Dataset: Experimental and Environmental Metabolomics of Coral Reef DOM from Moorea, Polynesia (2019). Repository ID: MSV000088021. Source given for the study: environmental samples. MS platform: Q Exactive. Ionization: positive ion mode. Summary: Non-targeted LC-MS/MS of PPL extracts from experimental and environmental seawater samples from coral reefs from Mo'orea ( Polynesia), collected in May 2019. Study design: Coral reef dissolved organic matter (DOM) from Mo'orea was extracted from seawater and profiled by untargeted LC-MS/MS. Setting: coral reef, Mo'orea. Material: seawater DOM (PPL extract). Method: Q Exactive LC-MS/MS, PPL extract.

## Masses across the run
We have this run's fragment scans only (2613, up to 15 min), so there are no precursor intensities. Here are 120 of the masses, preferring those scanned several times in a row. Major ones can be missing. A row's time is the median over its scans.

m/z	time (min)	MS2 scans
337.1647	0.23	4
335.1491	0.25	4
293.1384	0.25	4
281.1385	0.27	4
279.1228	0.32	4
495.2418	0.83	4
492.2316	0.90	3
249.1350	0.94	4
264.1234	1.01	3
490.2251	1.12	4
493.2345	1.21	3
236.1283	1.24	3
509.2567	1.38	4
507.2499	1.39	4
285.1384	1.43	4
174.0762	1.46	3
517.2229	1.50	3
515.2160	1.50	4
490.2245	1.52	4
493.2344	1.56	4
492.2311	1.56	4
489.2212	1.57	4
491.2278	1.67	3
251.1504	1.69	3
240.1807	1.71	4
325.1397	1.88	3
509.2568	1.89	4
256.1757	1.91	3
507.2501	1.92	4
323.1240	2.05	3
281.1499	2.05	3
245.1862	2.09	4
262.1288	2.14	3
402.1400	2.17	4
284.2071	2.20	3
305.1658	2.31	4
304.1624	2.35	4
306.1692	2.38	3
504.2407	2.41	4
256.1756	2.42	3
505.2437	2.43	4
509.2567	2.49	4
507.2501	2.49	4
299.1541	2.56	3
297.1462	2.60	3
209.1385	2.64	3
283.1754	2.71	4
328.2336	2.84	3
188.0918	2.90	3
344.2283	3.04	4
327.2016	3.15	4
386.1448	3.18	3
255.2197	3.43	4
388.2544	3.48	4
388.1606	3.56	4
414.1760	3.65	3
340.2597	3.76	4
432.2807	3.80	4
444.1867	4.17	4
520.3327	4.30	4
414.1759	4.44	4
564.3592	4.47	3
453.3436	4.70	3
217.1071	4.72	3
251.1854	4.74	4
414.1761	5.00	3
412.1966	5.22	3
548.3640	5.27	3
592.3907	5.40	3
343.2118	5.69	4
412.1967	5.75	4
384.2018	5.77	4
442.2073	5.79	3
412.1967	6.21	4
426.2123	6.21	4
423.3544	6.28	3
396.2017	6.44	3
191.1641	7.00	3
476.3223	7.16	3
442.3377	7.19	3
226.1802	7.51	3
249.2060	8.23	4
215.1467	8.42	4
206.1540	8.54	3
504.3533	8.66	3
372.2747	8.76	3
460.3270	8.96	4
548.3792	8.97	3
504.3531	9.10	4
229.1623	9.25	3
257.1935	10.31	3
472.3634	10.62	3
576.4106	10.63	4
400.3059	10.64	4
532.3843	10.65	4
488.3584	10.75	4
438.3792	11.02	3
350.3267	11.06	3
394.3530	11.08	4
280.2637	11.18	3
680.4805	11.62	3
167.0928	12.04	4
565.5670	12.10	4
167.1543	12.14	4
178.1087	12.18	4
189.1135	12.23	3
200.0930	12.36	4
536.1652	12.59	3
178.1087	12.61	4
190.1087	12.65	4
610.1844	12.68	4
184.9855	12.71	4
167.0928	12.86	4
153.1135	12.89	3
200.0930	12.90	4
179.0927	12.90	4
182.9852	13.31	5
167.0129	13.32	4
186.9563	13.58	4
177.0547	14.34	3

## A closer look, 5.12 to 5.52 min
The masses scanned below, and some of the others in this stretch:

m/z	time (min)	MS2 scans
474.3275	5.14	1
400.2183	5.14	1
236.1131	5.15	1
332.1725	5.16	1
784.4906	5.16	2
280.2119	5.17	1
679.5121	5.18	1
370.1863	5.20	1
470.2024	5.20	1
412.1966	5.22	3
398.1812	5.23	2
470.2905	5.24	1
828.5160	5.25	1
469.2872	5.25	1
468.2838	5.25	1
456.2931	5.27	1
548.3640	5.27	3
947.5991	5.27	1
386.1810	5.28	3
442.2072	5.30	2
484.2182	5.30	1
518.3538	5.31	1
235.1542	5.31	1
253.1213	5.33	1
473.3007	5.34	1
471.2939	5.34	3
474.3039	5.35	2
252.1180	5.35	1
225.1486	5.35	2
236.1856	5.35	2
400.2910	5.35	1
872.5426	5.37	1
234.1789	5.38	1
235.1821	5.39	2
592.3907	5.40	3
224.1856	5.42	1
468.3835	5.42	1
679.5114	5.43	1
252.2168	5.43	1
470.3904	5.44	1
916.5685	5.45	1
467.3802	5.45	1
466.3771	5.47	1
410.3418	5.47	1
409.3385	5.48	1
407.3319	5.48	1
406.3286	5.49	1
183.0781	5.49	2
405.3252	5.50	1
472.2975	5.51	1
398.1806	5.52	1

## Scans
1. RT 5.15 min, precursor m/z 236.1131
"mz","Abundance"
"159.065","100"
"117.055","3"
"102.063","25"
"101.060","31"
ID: [M+NH4]+ of C9H14O6, probably triacetin, CC(=O)OCC(COC(C)=O)OC(C)=O.
Candidates for C9H14O6 [M+NH4]+, with the chance of each: triacetin, CC(=O)OCC(COC(C)=O)OC(C)=O 0.73 | 1,1-diacetyloxypropan-2-yl acetate, CC(=O)OC(C)C(OC(C)=O)OC(C)=O 0.06 | not listed 0.21
Assigned peaks: 159.065 = C7H11O4+ loss of C2H7NO2 | 101.060 = C5H9O2+ loss of C4H9NO4

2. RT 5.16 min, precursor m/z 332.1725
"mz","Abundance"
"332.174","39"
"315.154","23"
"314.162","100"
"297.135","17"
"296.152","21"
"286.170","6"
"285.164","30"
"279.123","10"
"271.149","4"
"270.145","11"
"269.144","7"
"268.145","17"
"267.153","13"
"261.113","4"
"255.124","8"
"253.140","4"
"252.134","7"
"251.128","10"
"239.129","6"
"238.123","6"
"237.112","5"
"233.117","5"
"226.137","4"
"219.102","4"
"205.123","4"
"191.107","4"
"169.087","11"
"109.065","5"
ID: Likely metal adduct ion.

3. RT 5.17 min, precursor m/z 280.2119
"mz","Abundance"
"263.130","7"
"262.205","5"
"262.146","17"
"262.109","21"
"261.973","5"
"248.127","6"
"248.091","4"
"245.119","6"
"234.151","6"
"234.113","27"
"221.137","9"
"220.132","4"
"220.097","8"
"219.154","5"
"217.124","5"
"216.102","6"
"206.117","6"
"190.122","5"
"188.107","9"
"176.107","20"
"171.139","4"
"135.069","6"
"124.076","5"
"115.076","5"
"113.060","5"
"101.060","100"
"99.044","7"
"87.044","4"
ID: Ion C13H30NO5+, likely [M+NH4]+ of C13H26O5; structure open.
Assigned peaks: 171.139 = C10H19O2+ | 115.076 = C6H11O2+ | 113.060 = C6H9O2+ | 101.060 = C5H9O2+ | 99.044 = C5H7O2+ | 87.044 = C4H7O2+

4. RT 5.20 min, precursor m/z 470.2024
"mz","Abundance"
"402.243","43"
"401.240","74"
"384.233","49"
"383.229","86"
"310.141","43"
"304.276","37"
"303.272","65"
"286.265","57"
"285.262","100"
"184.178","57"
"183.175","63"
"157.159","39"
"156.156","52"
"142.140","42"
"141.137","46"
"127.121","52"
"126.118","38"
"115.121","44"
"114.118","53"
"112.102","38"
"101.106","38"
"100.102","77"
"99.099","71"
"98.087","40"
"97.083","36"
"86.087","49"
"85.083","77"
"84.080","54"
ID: Composition C22H32NO10+; not identified further. This scan alone may not settle the call. Much of the strong signal is not assigned to this ion.

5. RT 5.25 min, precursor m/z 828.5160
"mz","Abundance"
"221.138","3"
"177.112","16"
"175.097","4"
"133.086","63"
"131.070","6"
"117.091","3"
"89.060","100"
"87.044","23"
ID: [M+NH4]+ of C36H74O19, probably OCCOCCOCCOCCOCCOCCOCCOCCOCCOCCOCCOCCOCCOCCOCCOCCOCCOCCO. Class: Organooxygen compounds.
Candidates for C36H74O19 [M+NH4]+, with the chance of each: OCCOCCOCCOCCOCCOCCOCCOCCOCCOCCOCCOCCOCCOCCOCCOCCOCCOCCO 0.70 | not listed 0.30
Assigned peaks: 177.112 = C8H17O4+ | 133.086 = C6H13O3+ | 131.070 = C6H11O3+ | 89.060 = C4H9O2+ | 87.044 = C4H7O2+

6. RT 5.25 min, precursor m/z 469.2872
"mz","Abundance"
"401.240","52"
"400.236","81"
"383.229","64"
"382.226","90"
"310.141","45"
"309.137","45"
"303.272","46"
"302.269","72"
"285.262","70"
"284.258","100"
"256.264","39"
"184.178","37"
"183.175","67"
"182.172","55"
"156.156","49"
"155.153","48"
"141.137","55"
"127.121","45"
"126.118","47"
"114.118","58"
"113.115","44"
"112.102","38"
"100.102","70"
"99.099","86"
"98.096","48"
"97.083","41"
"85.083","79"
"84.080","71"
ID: No annotation.

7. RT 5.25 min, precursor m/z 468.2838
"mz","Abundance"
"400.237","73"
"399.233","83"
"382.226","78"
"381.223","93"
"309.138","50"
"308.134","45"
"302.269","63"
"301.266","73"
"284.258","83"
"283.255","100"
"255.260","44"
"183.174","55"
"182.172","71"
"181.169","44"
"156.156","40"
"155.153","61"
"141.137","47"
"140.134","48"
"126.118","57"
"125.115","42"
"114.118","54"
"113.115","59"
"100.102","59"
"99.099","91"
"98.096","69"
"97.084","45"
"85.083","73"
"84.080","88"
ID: Unknown.

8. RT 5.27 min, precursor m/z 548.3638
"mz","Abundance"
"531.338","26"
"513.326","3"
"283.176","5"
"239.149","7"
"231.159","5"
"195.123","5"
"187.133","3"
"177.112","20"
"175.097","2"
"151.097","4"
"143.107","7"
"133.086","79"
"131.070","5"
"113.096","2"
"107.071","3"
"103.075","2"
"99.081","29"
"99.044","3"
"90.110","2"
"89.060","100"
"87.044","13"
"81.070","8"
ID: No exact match. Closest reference: dodecaethylene glycol, OCCOCCOCCOCCOCCOCCOCCOCCOCCOCCOCCOCCO ([M+NH4]+ 564.3590), shifted by -15.9949 (-O). So [M+NH4]+ of C24H50O12. The formula is firmer than the structure.
Assigned peaks: 531.338 = C24H51O12+ loss of NH3 | 177.112 = C8H17O4+ | 175.097 = C8H15O4+ | 133.086 = C6H13O3+ | 131.070 = C6H11O3+ | 89.060 = C4H9O2+ | 87.044 = C4H7O2+

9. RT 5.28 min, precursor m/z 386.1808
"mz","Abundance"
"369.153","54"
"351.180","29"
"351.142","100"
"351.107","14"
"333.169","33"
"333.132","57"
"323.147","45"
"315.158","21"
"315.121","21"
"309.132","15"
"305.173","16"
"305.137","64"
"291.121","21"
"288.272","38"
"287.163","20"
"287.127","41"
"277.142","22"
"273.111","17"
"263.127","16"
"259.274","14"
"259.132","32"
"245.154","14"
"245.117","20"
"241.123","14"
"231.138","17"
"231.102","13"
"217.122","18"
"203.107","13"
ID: Composition C18H28NO8+; not identified further. This scan alone may not settle the call.

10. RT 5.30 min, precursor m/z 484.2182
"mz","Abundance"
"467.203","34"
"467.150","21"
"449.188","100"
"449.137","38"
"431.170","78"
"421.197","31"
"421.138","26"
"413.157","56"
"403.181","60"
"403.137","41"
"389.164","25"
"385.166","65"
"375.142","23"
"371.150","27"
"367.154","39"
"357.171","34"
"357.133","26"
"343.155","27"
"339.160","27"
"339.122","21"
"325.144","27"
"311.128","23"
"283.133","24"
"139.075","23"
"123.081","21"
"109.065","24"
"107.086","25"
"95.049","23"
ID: Ion C23H34NO10+, likely [M+NH4]+ of C23H30O10; structure open.

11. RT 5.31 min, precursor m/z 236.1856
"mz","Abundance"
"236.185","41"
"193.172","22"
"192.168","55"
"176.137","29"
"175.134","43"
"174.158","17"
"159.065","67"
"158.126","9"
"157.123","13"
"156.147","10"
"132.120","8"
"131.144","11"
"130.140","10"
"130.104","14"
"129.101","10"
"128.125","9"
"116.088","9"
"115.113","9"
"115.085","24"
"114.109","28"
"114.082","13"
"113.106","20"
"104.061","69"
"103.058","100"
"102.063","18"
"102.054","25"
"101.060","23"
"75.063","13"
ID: Tentative composition C11H26NO4+. Another ion of the same compound would help confirm this. Much of the strong signal is not assigned to this ion.

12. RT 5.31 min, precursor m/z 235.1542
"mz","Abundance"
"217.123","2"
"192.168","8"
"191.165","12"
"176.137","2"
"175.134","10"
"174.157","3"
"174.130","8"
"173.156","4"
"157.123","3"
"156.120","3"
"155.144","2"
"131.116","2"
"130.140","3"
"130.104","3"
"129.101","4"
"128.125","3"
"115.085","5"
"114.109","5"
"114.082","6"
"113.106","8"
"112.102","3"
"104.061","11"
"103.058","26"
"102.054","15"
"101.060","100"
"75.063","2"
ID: Tentative composition C11H23O5+.
Assigned peaks: 191.165 = C10H23O3+ loss of CO2 | 175.134 = C9H19O3+ loss of C2H4O2 | 101.060 = C5H9O2+ loss of C6H14O3

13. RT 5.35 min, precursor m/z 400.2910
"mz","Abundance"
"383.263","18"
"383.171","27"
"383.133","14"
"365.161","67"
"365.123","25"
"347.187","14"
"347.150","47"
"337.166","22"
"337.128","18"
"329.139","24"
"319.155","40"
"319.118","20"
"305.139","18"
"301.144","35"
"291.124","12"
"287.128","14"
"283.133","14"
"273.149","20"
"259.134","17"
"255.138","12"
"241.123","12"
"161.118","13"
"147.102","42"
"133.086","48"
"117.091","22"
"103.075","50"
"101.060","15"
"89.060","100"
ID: Ion C18H42NO8+, likely [M+NH4]+ of C18H38O8; structure open. Much of the strong signal is not assigned to this ion.

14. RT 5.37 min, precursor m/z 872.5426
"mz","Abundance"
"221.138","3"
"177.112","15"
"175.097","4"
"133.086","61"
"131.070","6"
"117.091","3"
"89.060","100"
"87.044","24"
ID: [M+NH4]+ of C38H78O20, probably OCCOCCOCCOCCOCCOCCOCCOCCOCCOCCOCCOCCOCCOCCOCCOCCOCCOCCOCCO.
Candidates for C38H78O20 [M+NH4]+, with the chance of each: OCCOCCOCCOCCOCCOCCOCCOCCOCCOCCOCCOCCOCCOCCOCCOCCOCCOCCOCCO 0.73 | not listed 0.27
Assigned peaks: 177.112 = C8H17O4+ | 175.097 = C8H15O4+ | 133.086 = C6H13O3+ | 131.070 = C6H11O3+ | 89.060 = C4H9O2+ | 87.044 = C4H7O2+

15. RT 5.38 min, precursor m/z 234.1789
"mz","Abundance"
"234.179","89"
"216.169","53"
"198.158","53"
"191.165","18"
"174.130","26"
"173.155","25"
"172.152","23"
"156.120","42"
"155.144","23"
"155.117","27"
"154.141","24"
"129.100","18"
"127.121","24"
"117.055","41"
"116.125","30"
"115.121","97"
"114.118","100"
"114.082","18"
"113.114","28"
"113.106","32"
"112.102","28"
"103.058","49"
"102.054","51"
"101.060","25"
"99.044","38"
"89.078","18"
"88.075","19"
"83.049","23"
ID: Losses from the precursor: H2O to 216.169, 2 H2O to 198.158.

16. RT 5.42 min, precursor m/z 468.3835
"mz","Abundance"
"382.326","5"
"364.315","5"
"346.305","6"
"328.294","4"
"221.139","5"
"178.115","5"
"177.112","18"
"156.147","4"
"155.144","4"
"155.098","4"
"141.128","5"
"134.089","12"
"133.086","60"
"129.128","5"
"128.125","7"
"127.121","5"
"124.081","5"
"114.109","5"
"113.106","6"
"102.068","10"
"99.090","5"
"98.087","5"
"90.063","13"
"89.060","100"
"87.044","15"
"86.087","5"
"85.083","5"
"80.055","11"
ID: Fragments with one fitting formula: 141.128 C9H17O+, 133.086 C6H13O3+, 89.060 C4H9O2+, 87.044 C4H7O2+. Possible markers: 133.086 (polyethylene glycol unit), 89.060 (polyethylene glycol unit).

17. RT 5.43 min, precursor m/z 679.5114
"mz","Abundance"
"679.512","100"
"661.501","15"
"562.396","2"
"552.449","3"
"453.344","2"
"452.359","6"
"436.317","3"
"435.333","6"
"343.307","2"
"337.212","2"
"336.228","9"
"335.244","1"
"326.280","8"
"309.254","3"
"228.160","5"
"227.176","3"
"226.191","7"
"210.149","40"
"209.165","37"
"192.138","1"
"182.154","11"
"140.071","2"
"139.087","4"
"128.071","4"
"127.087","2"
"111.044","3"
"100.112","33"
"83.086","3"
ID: Tentatively O=C1CCCCC(=O)NCCCCCCNC(=O)CCCCC(=O)NCCCCCCNC(=O)CCCCC(=O)NCCCCCCN1 or a related isomer (C36H66N6O6, [M+H]+). Class: Lactams.
Candidates for C36H66N6O6 [M+H]+, with the chance of each: O=C1CCCCC(=O)NCCCCCCNC(=O)CCCCC(=O)NCCCCCCNC(=O)CCCCC(=O)NCCCCCCN1 0.35 | not listed 0.65
Assigned peaks: 679.512 = C36H67N6O6+ precursor | 661.501 = C36H65N6O5+ loss of H2O | 552.449 = C30H58N5O4+ loss of C6H9NO2 | 453.344 = C24H45N4O4+ | 452.359 = C24H46N5O3+ | 436.317 = C24H42N3O4+ | 435.333 = C24H43N4O3+ | 343.307 = C18H39N4O2+ | 337.212 = C18H29N2O4+ | 336.228 = C18H30N3O3+ | 326.280 = C18H36N3O2+ | 309.254 = C18H33N2O2+ | 228.160 = C12H22NO3+ | 227.176 = C12H23N2O2+ | 226.191 = C12H24N3O+ | 210.149 = C12H20NO2+ | 209.165 = C12H21N2O+ | 182.154 = C11H20NO+ | 140.071 = C7H10NO2+ | 139.087 = C7H11N2O+ | 128.071 = C6H10NO2+ | 127.087 = C6H11N2O+ | 111.044 = C6H7O2+ | 100.112 = C6H14N+ | 83.086 = C6H11+

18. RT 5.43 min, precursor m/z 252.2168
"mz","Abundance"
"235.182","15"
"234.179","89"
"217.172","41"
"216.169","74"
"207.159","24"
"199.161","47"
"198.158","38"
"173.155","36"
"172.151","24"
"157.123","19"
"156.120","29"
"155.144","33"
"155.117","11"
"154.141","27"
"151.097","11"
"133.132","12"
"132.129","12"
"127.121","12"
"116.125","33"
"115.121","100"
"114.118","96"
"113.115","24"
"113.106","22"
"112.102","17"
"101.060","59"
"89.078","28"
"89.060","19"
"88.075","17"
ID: Tentative composition C12H30NO4+. This scan alone may not settle the call. Much of the strong signal is not assigned to this ion.

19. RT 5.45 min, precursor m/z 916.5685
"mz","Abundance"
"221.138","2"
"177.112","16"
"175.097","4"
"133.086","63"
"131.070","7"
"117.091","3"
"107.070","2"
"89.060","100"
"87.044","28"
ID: [M+NH4]+ of C40H82O21, probably OCCOCCOCCOCCOCCOCCOCCOCCOCCOCCOCCOCCOCCOCCOCCOCCOCCOCCOCCOCCO.
Candidates for C40H82O21 [M+NH4]+, with the chance of each: OCCOCCOCCOCCOCCOCCOCCOCCOCCOCCOCCOCCOCCOCCOCCOCCOCCOCCOCCOCCO 0.77 | not listed 0.23
Assigned peaks: 177.112 = C8H17O4+ | 175.097 = C8H15O4+ | 133.086 = C6H13O3+ | 131.070 = C6H11O3+ | 89.060 = C4H9O2+ | 87.044 = C4H7O2+

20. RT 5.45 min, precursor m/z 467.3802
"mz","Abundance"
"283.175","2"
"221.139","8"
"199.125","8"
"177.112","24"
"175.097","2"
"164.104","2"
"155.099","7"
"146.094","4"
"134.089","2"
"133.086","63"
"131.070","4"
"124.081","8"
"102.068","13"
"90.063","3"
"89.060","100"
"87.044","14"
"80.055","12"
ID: Fragments with one fitting formula: 133.086 C6H13O3+, 89.060 C4H9O2+, 87.044 C4H7O2+. Possible markers: 133.086 (polyethylene glycol unit), 89.060 (polyethylene glycol unit).

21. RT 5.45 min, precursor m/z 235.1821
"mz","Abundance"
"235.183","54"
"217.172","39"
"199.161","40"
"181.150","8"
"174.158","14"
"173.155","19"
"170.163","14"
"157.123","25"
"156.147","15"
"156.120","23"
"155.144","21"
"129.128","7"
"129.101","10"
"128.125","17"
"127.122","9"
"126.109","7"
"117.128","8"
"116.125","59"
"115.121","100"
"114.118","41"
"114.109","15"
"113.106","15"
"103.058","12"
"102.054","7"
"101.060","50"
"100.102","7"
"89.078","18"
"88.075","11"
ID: Losses from the precursor: H2O to 217.172, 2 H2O to 199.161.

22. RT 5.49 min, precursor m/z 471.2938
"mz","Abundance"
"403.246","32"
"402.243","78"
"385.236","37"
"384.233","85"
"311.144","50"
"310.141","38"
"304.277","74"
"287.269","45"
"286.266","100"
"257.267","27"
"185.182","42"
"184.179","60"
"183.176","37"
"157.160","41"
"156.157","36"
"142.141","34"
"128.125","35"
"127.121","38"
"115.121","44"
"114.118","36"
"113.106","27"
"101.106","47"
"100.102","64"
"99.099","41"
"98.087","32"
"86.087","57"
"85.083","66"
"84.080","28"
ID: Composition C24H40N4NaO4+; not identified further. Another ion of the same compound would help confirm this. Much of the strong signal is not assigned to this ion.

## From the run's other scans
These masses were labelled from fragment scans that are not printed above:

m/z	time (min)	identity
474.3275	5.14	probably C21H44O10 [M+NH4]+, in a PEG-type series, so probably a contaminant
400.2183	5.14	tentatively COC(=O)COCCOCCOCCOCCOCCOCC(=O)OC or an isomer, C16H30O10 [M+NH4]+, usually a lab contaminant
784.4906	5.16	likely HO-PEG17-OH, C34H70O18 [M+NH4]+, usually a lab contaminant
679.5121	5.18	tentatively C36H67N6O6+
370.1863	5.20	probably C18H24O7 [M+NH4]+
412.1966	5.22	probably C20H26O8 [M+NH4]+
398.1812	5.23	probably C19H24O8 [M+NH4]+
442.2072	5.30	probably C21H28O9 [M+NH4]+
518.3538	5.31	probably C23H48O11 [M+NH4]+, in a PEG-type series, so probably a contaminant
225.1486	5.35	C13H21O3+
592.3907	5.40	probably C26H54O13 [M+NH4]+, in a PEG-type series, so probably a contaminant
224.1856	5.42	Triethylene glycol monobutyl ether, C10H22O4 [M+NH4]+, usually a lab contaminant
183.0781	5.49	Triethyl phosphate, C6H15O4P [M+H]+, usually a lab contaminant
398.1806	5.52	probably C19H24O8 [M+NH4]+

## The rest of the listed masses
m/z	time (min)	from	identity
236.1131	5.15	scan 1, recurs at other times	likely triacetin, C9H14O6 [M+NH4]+ (perhaps background, or a peak's tail)
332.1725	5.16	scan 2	probably a metal adduct ion
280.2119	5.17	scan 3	probably C13H26O5 [M+NH4]+
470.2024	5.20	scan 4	probably C22H32NO10+ (the spectrum may be mixed)
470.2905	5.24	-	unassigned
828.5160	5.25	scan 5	likely OCCOCCOCCOCCOCCOCCOCCOCCOCCOCCOCCOCCOCCOCCOCCOCCOCCOCCO, C36H74O19 [M+NH4]+, usually a lab contaminant
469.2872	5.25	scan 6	unassigned
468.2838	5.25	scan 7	unassigned
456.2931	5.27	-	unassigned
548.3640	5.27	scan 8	probably C24H50O12 [M+NH4]+, in a PEG-type series, so probably a contaminant
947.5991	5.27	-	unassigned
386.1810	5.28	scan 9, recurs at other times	probably C18H28NO8+ (perhaps background, or a peak's tail)
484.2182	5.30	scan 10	probably C23H30O10 [M+NH4]+
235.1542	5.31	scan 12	tentatively C11H23O5+
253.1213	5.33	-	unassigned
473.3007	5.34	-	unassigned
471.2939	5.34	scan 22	probably C24H40N4NaO4+ (the spectrum may be mixed)
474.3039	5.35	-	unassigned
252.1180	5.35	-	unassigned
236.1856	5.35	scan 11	tentatively C11H26NO4+ (the spectrum may be mixed)
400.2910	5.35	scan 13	probably C18H38O8 [M+NH4]+ (the spectrum may be mixed)
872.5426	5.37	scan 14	likely OCCOCCOCCOCCOCCOCCOCCOCCOCCOCCOCCOCCOCCOCCOCCOCCOCCOCCOCCO, C38H78O20 [M+NH4]+, usually a lab contaminant
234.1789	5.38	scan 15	unassigned
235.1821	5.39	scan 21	unassigned
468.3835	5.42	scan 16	unassigned
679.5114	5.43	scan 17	tentatively O=C1CCCCC(=O)NCCCCCCNC(=O)CCCCC(=O)NCCCCCCNC(=O)CCCCC(=O)NCCCCCCN1 or an isomer, C36H66N6O6 [M+H]+, usually a lab contaminant
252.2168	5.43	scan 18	tentatively C12H30NO4+ (the spectrum may be mixed)
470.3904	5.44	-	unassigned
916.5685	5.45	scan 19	likely OCCOCCOCCOCCOCCOCCOCCOCCOCCOCCOCCOCCOCCOCCOCCOCCOCCOCCOCCOCCO, C40H82O21 [M+NH4]+, usually a lab contaminant
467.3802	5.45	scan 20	unassigned
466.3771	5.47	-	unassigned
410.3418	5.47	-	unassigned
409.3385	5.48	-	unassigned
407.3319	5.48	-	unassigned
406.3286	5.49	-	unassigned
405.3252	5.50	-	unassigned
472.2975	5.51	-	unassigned